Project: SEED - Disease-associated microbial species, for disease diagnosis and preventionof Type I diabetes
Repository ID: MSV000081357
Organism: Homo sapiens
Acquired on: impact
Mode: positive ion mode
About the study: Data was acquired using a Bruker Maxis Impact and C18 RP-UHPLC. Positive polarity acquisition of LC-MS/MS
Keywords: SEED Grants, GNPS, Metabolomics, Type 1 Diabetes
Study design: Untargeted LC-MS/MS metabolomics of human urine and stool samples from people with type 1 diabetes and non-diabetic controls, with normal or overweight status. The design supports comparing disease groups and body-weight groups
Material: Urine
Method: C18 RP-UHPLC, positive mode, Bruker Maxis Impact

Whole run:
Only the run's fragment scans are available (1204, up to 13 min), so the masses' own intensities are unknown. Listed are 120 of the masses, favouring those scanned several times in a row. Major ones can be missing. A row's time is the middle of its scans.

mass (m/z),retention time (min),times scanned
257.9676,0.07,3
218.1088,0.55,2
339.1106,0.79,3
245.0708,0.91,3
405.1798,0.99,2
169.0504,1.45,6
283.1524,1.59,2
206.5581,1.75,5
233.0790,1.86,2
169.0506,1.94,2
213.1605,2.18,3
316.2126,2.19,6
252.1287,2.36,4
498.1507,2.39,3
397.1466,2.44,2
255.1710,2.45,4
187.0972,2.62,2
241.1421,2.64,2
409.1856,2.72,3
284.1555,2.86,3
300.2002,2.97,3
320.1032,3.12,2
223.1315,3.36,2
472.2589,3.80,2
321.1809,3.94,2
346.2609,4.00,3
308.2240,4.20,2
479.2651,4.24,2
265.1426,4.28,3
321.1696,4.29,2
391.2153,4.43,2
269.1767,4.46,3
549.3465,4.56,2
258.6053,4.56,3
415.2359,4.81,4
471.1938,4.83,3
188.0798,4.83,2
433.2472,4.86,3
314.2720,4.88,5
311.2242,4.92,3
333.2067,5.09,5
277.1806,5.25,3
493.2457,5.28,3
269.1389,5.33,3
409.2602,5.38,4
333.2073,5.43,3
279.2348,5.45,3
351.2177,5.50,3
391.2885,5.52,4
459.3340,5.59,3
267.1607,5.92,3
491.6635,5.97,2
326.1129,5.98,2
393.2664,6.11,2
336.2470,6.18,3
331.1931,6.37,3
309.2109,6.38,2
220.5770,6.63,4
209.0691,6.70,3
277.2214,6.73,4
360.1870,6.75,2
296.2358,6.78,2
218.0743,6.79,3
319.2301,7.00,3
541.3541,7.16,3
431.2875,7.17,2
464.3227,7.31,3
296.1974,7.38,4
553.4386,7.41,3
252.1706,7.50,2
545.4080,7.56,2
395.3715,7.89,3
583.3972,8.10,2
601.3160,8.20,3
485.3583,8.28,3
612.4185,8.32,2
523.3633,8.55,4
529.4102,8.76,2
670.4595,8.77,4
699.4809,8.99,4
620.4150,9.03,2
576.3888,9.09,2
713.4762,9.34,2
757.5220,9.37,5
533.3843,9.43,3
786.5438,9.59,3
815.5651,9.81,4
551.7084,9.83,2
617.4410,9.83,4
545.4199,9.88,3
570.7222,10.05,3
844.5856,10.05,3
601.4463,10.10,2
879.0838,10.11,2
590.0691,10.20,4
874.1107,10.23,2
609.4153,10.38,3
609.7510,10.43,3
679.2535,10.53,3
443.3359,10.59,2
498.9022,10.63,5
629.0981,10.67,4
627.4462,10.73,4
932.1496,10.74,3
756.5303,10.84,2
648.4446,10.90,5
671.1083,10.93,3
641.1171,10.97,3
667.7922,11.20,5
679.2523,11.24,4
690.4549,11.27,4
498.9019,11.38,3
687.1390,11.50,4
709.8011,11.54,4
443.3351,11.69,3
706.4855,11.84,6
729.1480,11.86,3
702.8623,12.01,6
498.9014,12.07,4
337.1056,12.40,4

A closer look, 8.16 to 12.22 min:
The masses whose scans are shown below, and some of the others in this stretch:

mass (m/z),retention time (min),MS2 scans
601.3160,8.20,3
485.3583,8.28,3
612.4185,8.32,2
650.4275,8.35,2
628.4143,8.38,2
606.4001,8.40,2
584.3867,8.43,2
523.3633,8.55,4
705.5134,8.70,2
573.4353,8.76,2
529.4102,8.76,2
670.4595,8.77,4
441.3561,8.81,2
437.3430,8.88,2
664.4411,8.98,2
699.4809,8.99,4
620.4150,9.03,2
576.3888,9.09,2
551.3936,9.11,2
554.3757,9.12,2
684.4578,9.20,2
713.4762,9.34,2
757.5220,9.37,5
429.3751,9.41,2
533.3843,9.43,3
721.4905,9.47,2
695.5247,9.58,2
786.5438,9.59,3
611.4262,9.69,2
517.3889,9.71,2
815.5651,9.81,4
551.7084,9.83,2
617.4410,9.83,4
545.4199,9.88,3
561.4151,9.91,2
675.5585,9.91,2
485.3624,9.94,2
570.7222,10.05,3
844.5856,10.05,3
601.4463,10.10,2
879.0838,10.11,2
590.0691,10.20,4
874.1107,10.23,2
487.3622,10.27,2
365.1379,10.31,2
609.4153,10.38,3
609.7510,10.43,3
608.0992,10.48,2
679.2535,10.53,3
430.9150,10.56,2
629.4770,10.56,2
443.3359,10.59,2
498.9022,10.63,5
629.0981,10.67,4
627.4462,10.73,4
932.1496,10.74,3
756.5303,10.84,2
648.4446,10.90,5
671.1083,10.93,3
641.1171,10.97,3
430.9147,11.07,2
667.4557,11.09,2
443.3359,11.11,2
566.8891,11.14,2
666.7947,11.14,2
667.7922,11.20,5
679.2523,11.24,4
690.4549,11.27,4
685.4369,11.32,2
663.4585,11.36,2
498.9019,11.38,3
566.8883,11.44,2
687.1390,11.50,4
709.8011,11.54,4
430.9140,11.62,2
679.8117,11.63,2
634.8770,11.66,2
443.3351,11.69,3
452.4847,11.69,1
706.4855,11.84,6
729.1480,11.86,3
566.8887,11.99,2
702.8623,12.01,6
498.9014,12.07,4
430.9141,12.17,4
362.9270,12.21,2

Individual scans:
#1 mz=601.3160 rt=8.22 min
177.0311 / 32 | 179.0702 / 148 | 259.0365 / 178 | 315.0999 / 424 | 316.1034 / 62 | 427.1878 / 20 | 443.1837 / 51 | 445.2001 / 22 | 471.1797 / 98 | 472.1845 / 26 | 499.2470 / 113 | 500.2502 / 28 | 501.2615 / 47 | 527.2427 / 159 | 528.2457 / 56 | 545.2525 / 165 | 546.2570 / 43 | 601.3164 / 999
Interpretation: Likely formula C28H51O10P ([M+Na]+, ion C28H51NaO10P+). This scan alone may not settle the call.
Assigned peaks: m/z 179.0702 C10H11O3+; m/z 427.1878 C19H33NaO7P+; m/z 443.1837 C19H33NaO8P+; m/z 471.1797 C20H33NaO9P+; m/z 527.2427 C24H41NaO9P+ loss of C4H10O; m/z 545.2525 C24H43NaO10P+ loss of C4H8; m/z 601.3164 precursor

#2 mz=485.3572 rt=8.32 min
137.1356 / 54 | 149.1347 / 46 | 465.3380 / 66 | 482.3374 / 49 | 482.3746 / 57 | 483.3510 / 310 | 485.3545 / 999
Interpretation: Best ion formula, uncertain: C29H50NaO4+. This ion alone may not settle the call.

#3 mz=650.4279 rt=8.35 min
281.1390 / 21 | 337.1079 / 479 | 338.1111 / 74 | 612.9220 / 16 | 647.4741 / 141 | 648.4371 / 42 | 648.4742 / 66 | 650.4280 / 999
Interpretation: Ranked ion formulas (unconfirmed): C36H60NO9+ 0.15.

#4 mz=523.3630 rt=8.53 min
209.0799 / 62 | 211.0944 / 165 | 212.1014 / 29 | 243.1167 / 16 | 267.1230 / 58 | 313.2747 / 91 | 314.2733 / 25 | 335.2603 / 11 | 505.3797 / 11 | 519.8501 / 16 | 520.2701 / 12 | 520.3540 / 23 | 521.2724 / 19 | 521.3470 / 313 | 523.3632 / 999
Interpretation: Best ion formula, uncertain: C28H52NaO7+.
Assigned peaks: m/z 313.2747 C19H37O3+; m/z 523.3632 precursor

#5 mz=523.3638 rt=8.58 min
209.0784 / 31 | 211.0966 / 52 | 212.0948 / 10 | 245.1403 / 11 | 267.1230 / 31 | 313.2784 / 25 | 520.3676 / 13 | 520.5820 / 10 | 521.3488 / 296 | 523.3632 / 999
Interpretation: Best ion formula, uncertain: C28H52NaO7+.

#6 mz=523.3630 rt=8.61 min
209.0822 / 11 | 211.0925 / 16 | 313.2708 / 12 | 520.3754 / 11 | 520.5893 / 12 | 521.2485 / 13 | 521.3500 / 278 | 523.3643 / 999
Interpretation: Best ion formula, uncertain: C28H52NaO7+.

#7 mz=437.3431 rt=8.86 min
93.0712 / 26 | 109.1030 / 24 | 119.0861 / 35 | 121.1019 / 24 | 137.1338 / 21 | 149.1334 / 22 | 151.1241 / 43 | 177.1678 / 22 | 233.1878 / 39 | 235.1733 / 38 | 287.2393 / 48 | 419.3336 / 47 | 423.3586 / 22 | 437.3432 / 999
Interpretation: Best ion formula, uncertain: C30H45O2+.
Assigned peaks: m/z 93.0712 C7H9+; m/z 109.1030 C8H13+; m/z 119.0861 C9H11+; m/z 121.1019 C9H13+; m/z 137.1338 C10H17+; m/z 149.1334 C11H17+; m/z 233.1878 C16H25O+; m/z 287.2393 C20H31O+; m/z 419.3336 C30H43O+ loss of H2O; m/z 437.3432 precursor

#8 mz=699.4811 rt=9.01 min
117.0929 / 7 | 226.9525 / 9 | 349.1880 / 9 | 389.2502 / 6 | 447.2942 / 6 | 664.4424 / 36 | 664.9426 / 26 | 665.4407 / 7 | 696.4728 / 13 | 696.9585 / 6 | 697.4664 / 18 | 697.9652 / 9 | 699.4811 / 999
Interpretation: Mass differences fit H2O + NH3 to 664.4424. By mass alone: 117.0929 C6H13O2+.

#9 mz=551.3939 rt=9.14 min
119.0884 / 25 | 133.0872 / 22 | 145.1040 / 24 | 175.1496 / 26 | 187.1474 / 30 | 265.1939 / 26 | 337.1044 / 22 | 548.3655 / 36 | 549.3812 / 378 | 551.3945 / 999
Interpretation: Best ion formula, uncertain: C30H56NaO7+. This scan alone may not settle the call.

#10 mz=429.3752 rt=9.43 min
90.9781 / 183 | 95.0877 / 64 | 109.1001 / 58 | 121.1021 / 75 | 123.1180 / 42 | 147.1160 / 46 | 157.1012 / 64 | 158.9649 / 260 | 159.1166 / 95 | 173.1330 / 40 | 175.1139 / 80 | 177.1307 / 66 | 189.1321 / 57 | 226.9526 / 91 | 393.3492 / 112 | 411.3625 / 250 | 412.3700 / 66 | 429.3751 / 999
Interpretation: Composition C29H49O2+; not identified further. Likely class: Steroids and steroid derivatives.
Assigned peaks: m/z 109.1001 C8H13+; m/z 121.1021 C9H13+; m/z 123.1180 C9H15+; m/z 147.1160 C11H15+; m/z 157.1012 C12H13+; m/z 159.1166 C12H15+; m/z 173.1330 C13H17+; m/z 175.1139 C12H15O+; m/z 393.3492 C29H45+ loss of 2 H2O; m/z 411.3625 C29H47O+ loss of H2O; m/z 429.3751 precursor

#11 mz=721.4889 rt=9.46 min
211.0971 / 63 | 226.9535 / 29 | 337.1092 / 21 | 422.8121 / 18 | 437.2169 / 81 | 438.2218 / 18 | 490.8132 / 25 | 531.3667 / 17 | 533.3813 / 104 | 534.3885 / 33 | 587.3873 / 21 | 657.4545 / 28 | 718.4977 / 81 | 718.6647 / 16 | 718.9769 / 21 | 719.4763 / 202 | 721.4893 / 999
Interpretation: Best ion formula, uncertain: C39H70NaO10+.

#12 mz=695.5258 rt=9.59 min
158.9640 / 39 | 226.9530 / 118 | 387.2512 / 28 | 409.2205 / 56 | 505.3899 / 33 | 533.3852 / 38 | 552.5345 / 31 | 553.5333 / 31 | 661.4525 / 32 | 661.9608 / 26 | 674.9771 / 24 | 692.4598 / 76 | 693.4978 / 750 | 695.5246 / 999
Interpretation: Likely inorganic or metal-containing ion. This scan alone may not settle the call.

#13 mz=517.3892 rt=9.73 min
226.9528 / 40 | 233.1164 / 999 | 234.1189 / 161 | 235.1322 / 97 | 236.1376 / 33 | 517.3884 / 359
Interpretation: Likely formula C30H54O5 ([M+Na]+, ion C30H54NaO5+). This scan alone may not settle the call.

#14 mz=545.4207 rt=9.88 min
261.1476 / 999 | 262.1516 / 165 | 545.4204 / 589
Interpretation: Likely formula C32H58O5 ([M+Na]+, ion C32H58NaO5+).
Candidates for C32H58O5 [M+Na]+, with the chance of each: 0.04 CCCCCCCCCCCCCCCCCC(=O)OC1CCC(C)C23OC(C)C(CC(O)C12C)C3O (in silico); 0.03 CCCCCCCCCCCCCCCCCC(=O)OC1CCC(O)C2CC(=O)OC(C)CCCCC12 (in silico); 0.03 CCCCCCCCCCCCCCCCCOC1OC2OC3(C)CCC4C(C)CCC(C1C)C24OO3 (in silico); 0.90 other

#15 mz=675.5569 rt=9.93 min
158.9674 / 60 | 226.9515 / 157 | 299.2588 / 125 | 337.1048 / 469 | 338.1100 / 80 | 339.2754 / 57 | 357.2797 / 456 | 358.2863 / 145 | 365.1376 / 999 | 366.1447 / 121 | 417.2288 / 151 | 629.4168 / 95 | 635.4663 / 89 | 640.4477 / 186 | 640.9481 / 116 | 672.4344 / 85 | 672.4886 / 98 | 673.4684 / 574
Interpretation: Best ion formula, uncertain: C42H75O6+.

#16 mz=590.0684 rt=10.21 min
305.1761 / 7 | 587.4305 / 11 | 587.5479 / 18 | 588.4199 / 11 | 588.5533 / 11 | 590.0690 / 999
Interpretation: Likely inorganic or metal-containing ion. This scan alone may not settle the call.

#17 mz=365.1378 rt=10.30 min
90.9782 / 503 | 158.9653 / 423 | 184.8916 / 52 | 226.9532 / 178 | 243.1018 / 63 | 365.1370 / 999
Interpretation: Best ion formula, uncertain: C20H22NaO5+. This scan alone may not settle the call.

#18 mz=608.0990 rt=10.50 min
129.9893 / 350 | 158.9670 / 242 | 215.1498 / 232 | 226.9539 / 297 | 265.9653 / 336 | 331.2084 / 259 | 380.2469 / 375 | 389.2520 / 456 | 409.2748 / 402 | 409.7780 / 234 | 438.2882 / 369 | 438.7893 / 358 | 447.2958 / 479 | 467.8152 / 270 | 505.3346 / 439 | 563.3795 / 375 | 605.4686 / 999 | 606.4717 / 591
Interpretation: Likely inorganic or metal-containing ion. This scan alone may not settle the call.

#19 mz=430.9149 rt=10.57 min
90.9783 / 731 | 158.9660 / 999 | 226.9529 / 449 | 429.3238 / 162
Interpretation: Likely salt cluster ion.

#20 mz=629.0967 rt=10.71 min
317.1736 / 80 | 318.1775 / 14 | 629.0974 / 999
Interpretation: Likely inorganic or metal-containing ion. This scan alone may not settle the call.

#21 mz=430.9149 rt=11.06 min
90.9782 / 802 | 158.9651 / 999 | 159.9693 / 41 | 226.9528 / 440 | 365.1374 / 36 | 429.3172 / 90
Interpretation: Likely salt cluster ion.

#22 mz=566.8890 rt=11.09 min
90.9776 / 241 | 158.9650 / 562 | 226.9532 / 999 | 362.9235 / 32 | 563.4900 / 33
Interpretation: Likely salt cluster ion.

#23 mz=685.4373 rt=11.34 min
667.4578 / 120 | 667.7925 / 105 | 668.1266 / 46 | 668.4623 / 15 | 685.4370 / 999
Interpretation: Best ion formula, uncertain: C42H63NaO4P+. This ion alone may not settle the call.

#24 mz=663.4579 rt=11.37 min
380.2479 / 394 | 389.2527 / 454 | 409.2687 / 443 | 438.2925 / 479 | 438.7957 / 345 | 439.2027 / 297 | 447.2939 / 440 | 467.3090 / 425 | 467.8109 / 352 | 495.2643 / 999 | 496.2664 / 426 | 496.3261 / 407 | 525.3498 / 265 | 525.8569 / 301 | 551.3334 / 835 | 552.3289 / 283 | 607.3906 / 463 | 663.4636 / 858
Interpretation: Mass differences fit C4H8 to 607.3906. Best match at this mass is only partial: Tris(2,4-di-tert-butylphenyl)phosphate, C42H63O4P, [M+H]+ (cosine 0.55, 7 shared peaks).

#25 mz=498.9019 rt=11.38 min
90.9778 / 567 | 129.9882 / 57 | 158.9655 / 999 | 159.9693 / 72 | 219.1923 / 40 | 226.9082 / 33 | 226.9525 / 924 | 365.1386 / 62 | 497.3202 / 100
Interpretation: Likely salt cluster ion.

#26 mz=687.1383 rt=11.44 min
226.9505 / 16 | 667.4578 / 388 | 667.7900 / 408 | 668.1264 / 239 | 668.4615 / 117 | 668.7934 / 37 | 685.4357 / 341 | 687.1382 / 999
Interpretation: Likely inorganic or metal-containing ion. This scan alone may not settle the call.

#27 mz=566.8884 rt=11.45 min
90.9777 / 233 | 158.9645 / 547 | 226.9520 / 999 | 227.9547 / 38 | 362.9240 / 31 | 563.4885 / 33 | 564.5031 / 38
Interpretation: Likely salt cluster ion.

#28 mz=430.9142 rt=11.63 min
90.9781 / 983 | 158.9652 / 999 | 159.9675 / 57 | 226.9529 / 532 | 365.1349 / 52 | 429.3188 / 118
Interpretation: Likely salt cluster ion.

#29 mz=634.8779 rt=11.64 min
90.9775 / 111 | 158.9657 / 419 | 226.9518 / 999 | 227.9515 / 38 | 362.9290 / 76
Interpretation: Likely salt cluster ion.

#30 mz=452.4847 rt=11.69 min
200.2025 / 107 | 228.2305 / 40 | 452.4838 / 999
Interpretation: Best ion formula, uncertain: C30H62NO+. This scan alone may not settle the call.
Candidates for C30H61NO [M+H]+, with the chance of each: 0.29 N-octadecyldodecanamide, CCCCCCCCCCCCCCCCCCNC(=O)CCCCCCCCCCC; 0.17 N-hexadecyltetradecanamide, CCCCCCCCCCCCCCCCNC(=O)CCCCCCCCCCCCC; 0.10 2-decyl-3-methylnonadecanamide, CCCCCCCCCCCCCCCCC(C)C(CCCCCCCCCC)C(N)=O; 0.03 N-tetradecylhexadecanamide, CCCCCCCCCCCCCCCC(=O)NCCCCCCCCCCCCCC; 0.41 other
Assigned peaks: m/z 200.2025 C12H26NO+; m/z 228.2305 C14H30NO+; m/z 452.4838 precursor

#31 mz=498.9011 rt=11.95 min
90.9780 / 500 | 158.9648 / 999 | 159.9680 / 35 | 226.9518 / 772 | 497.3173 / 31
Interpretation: Likely salt cluster ion.

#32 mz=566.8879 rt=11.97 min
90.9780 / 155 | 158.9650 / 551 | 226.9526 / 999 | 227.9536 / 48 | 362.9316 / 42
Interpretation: Likely salt cluster ion.

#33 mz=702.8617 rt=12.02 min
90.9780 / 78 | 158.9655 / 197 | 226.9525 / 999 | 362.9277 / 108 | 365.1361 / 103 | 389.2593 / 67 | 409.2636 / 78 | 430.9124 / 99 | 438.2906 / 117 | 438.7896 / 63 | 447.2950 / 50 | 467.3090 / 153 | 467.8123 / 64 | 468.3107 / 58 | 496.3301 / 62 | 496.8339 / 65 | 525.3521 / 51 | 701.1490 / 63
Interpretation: Likely salt cluster ion.

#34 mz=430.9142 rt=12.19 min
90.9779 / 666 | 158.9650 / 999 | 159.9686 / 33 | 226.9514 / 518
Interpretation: Likely salt cluster ion.

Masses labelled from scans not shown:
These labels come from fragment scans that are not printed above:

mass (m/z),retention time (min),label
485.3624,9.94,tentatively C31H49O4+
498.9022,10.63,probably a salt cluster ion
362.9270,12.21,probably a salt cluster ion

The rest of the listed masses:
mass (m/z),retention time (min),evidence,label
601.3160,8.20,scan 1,probably C28H51O10P [M+Na]+
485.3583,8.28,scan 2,tentatively C29H50NaO4+
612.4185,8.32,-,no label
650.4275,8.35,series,"likely an ethoxylated polymer, in a series with steps of C2H4O"
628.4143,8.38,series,"likely an ethoxylated polymer, in a series with steps of C2H4O"
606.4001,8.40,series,"likely an ethoxylated polymer, in a series with steps of C2H4O"
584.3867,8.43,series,"likely an ethoxylated polymer, in a series with steps of C2H4O"
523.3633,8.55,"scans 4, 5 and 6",tentatively C28H52NaO7+
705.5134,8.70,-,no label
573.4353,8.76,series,"likely an ethoxylated polymer, in a series with steps of C2H4O"
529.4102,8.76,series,"likely an ethoxylated polymer, in a series with steps of C2H4O"
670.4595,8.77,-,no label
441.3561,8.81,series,"likely an ethoxylated polymer, in a series with steps of C2H4O"
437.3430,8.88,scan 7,tentatively C30H45O2+
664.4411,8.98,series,"likely an ethoxylated polymer, in a series with steps of C2H4O"
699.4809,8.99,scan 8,no label
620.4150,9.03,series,"likely an ethoxylated polymer, in a series with steps of C2H4O"
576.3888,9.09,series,"likely an ethoxylated polymer, in a series with steps of C2H4O"
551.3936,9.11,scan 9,tentatively C30H56NaO7+
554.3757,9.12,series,"likely an ethoxylated polymer, in a series with steps of C2H4O"
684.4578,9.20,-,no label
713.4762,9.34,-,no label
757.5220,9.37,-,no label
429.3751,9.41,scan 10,C29H49O2+
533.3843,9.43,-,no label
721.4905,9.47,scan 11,tentatively C39H70NaO10+
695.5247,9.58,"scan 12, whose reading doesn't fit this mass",no label
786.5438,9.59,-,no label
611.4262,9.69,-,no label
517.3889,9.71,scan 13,probably C30H54O5 [M+Na]+
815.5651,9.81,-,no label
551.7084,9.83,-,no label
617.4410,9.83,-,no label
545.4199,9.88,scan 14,probably C32H58O5 [M+Na]+
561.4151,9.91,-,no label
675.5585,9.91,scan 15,tentatively C42H75O6+
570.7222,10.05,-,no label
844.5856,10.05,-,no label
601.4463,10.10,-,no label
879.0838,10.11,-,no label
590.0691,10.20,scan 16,probably an inorganic or metal-containing ion
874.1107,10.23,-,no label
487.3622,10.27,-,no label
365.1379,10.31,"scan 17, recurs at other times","tentatively C20H22NaO5+ (perhaps background, or a peak's tail)"
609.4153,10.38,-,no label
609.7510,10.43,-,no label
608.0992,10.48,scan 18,probably an inorganic or metal-containing ion
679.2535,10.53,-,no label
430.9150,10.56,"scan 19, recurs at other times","probably a salt cluster ion (perhaps background, or a peak's tail)"
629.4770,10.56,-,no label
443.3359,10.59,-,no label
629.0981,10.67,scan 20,probably an inorganic or metal-containing ion
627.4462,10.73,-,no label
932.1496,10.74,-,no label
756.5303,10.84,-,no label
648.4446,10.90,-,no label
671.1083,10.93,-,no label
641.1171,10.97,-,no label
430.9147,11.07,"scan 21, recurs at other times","probably a salt cluster ion (perhaps background, or a peak's tail)"
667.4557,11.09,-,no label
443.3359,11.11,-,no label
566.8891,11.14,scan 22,probably a salt cluster ion
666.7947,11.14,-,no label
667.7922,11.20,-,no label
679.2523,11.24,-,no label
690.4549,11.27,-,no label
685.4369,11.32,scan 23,tentatively C42H63NaO4P+
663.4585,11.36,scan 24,no label
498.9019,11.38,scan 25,probably a salt cluster ion
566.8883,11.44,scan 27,probably a salt cluster ion
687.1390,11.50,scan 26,probably an inorganic or metal-containing ion
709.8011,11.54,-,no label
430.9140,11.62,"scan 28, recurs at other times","probably a salt cluster ion (perhaps background, or a peak's tail)"
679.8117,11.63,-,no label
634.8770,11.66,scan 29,probably a salt cluster ion
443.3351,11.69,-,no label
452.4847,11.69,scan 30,tentatively C30H62NO+
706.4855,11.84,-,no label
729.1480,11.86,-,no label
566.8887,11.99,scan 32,probably a salt cluster ion
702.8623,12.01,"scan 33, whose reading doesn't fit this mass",no label
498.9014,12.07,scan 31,probably a salt cluster ion
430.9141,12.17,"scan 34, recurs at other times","probably a salt cluster ion (perhaps background, or a peak's tail)"